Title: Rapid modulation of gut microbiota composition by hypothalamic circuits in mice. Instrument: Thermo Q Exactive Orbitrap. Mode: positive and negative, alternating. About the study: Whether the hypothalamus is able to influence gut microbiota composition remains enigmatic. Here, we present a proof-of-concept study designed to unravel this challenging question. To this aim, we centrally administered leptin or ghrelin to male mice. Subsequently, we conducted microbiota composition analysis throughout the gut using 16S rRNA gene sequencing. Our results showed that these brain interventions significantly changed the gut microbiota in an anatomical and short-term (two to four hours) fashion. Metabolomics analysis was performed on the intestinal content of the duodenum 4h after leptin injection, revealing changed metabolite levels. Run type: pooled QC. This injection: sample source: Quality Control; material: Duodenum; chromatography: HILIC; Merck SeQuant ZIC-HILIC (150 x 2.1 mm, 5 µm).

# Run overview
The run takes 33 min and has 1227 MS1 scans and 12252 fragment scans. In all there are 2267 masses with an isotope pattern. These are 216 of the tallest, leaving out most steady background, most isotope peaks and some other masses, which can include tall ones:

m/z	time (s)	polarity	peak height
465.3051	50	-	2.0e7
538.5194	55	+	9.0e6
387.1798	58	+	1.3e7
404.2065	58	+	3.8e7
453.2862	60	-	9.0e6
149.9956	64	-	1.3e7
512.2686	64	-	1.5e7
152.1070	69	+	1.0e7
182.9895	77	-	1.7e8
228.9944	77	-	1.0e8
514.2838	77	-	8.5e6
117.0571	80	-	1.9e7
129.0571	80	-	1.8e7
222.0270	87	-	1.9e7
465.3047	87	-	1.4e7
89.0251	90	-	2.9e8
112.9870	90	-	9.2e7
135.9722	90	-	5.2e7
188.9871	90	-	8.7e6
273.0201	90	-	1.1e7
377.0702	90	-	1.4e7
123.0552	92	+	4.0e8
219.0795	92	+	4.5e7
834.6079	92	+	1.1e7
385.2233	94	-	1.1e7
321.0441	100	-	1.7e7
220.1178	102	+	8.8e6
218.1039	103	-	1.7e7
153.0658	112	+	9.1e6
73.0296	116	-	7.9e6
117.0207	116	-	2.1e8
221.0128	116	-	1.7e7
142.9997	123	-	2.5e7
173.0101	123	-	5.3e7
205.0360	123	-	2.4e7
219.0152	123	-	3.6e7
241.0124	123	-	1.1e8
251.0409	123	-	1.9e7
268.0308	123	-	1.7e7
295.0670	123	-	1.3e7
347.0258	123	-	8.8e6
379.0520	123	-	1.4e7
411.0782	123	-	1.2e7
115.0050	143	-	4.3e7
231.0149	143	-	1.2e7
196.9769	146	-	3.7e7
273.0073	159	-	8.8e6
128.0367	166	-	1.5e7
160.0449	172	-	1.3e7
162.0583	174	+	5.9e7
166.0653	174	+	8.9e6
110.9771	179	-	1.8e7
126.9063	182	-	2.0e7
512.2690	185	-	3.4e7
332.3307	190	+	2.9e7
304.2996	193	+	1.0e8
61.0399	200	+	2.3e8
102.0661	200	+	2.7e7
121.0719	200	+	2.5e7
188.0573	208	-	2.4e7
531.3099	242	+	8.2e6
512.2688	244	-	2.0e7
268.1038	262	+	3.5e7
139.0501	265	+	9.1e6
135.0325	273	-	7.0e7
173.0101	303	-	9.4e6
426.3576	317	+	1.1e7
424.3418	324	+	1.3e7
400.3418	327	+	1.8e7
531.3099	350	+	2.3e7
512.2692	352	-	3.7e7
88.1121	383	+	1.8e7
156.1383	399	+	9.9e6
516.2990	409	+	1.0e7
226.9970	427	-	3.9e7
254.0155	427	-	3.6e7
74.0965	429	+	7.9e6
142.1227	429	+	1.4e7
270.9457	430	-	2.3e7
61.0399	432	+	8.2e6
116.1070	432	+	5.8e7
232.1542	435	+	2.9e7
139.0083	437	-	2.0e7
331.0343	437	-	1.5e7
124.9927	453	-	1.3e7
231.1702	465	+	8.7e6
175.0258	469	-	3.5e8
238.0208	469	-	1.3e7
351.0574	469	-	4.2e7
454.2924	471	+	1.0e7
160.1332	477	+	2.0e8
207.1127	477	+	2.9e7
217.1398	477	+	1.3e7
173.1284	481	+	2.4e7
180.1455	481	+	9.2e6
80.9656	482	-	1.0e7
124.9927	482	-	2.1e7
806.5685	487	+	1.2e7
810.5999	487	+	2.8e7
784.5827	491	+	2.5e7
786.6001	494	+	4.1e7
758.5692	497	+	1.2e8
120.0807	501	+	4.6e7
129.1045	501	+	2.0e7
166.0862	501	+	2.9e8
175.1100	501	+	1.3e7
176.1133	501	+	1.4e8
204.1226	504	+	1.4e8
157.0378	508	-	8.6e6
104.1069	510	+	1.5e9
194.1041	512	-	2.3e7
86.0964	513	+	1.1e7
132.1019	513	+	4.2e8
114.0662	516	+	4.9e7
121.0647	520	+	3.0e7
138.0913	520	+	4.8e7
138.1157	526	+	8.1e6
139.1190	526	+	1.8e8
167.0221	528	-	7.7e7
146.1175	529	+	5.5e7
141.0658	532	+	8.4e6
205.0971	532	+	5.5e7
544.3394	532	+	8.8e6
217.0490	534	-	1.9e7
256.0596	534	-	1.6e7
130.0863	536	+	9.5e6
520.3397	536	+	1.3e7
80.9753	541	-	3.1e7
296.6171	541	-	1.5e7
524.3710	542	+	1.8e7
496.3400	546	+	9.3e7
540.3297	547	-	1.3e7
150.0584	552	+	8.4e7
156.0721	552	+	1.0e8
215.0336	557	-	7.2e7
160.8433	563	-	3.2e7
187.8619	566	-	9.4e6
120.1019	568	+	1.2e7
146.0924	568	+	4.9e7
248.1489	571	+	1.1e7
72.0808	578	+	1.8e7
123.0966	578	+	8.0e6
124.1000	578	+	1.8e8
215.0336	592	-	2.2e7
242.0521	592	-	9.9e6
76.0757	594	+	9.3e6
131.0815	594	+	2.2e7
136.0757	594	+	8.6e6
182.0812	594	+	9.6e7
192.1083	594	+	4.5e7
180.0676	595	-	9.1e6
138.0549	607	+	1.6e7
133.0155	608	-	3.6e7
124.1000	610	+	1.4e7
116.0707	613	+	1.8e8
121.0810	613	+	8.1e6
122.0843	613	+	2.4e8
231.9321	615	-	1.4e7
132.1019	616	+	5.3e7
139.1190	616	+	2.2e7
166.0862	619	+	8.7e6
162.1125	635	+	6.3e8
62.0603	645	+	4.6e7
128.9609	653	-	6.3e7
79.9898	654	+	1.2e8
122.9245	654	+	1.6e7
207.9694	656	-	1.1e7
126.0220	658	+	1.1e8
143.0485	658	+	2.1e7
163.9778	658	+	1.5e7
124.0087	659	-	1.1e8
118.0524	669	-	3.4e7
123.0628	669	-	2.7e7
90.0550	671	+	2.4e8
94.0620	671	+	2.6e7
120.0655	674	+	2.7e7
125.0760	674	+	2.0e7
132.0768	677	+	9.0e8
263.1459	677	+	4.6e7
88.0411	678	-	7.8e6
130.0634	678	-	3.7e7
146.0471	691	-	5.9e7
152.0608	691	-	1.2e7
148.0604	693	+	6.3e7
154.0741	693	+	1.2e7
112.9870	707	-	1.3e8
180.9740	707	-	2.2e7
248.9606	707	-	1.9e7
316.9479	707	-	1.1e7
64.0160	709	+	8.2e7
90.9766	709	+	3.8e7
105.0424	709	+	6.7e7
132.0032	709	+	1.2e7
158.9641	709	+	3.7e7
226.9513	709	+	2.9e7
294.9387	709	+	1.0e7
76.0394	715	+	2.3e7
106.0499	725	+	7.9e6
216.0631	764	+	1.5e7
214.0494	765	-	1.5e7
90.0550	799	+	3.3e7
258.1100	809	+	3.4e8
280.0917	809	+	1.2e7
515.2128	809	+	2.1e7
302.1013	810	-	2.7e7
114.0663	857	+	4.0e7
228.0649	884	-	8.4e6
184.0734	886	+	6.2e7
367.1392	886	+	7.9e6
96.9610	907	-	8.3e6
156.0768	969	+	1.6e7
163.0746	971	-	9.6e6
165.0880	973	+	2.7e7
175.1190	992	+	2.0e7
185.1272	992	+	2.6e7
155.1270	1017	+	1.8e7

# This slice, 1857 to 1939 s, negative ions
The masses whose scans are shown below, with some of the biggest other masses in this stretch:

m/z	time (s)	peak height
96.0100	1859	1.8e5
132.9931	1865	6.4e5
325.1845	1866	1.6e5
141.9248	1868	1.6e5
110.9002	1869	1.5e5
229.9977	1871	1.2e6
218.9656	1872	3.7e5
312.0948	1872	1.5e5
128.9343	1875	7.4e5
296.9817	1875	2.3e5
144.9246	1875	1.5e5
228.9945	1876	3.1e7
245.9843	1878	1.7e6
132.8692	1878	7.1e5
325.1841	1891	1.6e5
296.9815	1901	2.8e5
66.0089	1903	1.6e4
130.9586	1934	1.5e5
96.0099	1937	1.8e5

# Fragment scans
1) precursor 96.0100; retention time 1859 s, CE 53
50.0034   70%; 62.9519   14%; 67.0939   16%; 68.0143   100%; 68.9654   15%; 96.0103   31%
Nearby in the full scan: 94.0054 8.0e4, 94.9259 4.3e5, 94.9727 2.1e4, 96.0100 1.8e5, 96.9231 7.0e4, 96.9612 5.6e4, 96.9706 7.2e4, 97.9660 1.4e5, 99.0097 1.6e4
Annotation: Neutral losses: CO to 68.0143, CH2O2 to 50.0034.

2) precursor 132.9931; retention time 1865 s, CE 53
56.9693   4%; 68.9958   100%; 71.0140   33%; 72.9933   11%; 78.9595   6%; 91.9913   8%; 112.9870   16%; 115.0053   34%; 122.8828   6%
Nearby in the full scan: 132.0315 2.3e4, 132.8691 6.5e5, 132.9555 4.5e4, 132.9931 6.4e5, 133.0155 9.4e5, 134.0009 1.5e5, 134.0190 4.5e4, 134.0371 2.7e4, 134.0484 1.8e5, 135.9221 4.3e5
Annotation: Unassigned. The spectrum may be mixed.

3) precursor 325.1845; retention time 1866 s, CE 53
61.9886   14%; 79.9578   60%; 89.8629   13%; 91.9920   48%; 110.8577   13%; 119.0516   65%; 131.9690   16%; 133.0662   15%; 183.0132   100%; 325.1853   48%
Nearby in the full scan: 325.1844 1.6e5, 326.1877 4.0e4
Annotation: Ion formula C18H29O3S-; adduct and structure open. A better scan would help confirm this.
Annotated peaks:
  133.0662 = C9H9O-
  183.0132 = C8H7O3S-
  325.1853 = C18H29O3S- precursor

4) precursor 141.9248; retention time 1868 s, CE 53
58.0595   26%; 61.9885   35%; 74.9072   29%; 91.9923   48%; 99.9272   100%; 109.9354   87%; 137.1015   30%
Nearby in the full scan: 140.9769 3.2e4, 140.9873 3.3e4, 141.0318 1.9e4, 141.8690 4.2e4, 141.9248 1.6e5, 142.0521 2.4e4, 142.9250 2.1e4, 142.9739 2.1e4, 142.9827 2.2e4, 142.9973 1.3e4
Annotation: Reads as inorganic or metal-containing ion. A better scan would help confirm this.

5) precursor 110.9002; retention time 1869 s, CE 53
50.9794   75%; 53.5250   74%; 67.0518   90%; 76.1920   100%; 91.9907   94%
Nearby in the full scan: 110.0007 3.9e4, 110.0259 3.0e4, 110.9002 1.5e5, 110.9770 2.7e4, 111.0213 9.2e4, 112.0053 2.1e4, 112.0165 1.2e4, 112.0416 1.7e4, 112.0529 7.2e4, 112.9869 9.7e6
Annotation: Reads as inorganic or metal-containing ion. A better scan would help confirm this.

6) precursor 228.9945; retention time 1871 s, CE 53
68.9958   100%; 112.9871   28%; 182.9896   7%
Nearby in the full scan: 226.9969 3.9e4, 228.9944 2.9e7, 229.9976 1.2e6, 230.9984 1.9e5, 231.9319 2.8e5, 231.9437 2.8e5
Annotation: Tentative composition C4H3F6O4-.
Annotated peaks:
  68.9958 = CF3-
  182.9896 = C3HF6O2- (CH2O2 lost)

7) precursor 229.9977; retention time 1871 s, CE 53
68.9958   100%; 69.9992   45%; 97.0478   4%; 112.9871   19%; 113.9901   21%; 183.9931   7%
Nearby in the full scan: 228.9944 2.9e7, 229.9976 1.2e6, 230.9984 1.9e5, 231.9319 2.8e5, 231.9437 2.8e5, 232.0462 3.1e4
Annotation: Tentative composition C4H3F6O4-. What was isolated is the M+1 isotope of that ion.

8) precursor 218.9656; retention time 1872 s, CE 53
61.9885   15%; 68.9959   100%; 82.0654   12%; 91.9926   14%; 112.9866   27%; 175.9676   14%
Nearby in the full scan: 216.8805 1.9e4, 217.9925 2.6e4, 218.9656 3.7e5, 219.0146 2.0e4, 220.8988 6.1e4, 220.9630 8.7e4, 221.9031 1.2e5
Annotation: Tentative composition C3H2ClF6O2-.
Annotated peaks:
  68.9959 = CF3-

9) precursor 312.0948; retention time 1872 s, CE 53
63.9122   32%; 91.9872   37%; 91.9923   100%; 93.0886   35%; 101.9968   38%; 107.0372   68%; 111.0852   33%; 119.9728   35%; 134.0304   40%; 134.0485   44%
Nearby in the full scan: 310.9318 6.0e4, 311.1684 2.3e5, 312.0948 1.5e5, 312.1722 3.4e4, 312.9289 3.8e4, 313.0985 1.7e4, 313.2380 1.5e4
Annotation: Tentative composition C11H14N5O6-. A better scan would help confirm this. Some main peaks are unassigned, so the spectrum may be mixed.

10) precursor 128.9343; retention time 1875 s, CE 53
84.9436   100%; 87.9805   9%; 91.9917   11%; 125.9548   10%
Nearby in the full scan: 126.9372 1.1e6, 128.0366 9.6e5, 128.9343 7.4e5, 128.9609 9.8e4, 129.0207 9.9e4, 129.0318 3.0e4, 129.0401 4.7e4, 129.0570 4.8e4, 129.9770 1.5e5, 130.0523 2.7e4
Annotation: Reads as inorganic or metal-containing ion.

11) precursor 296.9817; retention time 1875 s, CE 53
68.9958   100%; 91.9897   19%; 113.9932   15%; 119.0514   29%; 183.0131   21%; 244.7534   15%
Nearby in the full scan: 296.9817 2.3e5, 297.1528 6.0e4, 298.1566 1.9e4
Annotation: Tentative composition C5H4F6NaO6-. Another ion of the same compound would help confirm this.

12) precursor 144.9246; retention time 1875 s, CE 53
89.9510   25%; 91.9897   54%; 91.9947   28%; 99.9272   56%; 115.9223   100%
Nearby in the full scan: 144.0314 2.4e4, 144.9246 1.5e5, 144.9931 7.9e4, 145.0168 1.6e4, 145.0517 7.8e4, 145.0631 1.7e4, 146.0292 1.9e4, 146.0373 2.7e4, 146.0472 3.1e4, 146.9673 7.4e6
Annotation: Reads as inorganic or metal-containing ion. A better scan would help confirm this. The spectrum may be mixed.

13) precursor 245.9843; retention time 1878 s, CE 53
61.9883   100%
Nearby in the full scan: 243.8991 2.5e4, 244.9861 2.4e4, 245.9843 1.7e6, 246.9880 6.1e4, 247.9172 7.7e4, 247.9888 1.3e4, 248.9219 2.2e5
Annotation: Formula candidates: C4H9NO7PS-, score 0.22.

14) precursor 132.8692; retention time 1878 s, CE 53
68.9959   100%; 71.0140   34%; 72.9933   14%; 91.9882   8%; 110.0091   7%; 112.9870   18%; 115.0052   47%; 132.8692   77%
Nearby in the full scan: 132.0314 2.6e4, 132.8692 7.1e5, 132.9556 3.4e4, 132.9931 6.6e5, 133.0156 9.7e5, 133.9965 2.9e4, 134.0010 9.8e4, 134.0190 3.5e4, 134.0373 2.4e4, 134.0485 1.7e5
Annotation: Unassigned. The spectrum may be mixed.

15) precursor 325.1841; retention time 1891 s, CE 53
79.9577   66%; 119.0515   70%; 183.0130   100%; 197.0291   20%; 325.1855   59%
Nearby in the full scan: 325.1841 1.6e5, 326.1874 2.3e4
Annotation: C18H29O3S-; most likely C18H30O3S as [M-H]-. No structure assigned. Class: Benzene and substituted derivatives.
Structure candidates for C18H30O3S [M-H]-, most likely first:
  4-dodecan-3-ylbenzenesulfonic acid, CCCCCCCCCC(CC)c1ccc(S(=O)(=O)O)cc1 0.14
  2-dodecan-3-ylbenzenesulfonic acid, CCCCCCCCCC(CC)c1ccccc1S(=O)(=O)O 0.05
  4-dodecan-2-ylbenzenesulfonic acid, CCCCCCCCCCC(C)c1ccc(S(=O)(=O)O)cc1 0.05
  other 0.76
Annotated peaks:
  183.0130 = C8H7O3S-
  325.1855 = C18H29O3S- precursor

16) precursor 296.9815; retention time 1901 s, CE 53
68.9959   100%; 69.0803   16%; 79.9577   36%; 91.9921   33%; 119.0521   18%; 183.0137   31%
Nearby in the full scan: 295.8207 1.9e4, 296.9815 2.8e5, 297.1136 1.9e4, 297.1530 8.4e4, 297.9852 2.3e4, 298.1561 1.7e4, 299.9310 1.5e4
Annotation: Ion formula C5H4F6NaO6-; adduct and structure open. Another ion of the same compound would help confirm this.

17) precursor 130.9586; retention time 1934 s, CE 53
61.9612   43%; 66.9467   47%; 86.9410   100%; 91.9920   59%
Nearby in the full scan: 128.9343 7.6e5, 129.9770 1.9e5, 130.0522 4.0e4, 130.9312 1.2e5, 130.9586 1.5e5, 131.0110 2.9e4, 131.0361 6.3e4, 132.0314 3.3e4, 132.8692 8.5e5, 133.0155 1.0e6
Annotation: Reads as inorganic or metal-containing ion. The spectrum may be mixed.

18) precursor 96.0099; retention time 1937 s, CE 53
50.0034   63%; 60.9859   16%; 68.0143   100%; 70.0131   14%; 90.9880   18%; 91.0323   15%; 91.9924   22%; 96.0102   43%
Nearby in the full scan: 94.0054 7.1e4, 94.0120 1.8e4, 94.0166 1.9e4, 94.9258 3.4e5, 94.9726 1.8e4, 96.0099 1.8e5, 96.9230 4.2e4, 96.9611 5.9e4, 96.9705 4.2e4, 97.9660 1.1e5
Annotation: Neutral losses: CO to 68.0143, CH2O2 to 50.0034.

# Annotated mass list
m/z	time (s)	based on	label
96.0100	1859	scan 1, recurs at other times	unknown (perhaps background, or a peak's tail)
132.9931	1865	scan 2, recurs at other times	unknown (perhaps background, or a peak's tail)
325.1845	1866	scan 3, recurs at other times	probably C18H29O3S- (perhaps background, or a peak's tail)
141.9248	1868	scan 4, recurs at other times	probably an inorganic or metal-containing ion (perhaps background, or a peak's tail)
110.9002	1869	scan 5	probably an inorganic or metal-containing ion
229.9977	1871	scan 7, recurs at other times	perhaps an isotope peak of C4H3F6O4- (perhaps background, or a peak's tail)
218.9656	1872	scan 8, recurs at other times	tentatively C3H2ClF6O2- (perhaps background, or a peak's tail)
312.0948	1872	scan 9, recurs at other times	tentatively C11H14N5O6- (the spectrum may be mixed) (perhaps background, or a peak's tail)
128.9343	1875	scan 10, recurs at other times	probably an inorganic or metal-containing ion (perhaps background, or a peak's tail)
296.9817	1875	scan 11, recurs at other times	tentatively C5H4F6NaO6- (perhaps background, or a peak's tail)
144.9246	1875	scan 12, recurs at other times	probably an inorganic or metal-containing ion (perhaps background, or a peak's tail)
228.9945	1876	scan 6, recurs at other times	tentatively C4H3F6O4- (perhaps background, or a peak's tail)
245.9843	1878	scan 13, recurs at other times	unknown (perhaps background, or a peak's tail)
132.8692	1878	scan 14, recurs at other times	unknown (perhaps background, or a peak's tail)
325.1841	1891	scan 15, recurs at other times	probably C18H30O3S [M-H]- (perhaps background, or a peak's tail)
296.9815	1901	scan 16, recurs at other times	probably C5H4F6NaO6- (perhaps background, or a peak's tail)
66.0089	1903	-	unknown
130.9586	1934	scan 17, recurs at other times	probably an inorganic or metal-containing ion (perhaps background, or a peak's tail)
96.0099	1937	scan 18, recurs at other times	unknown (perhaps background, or a peak's tail)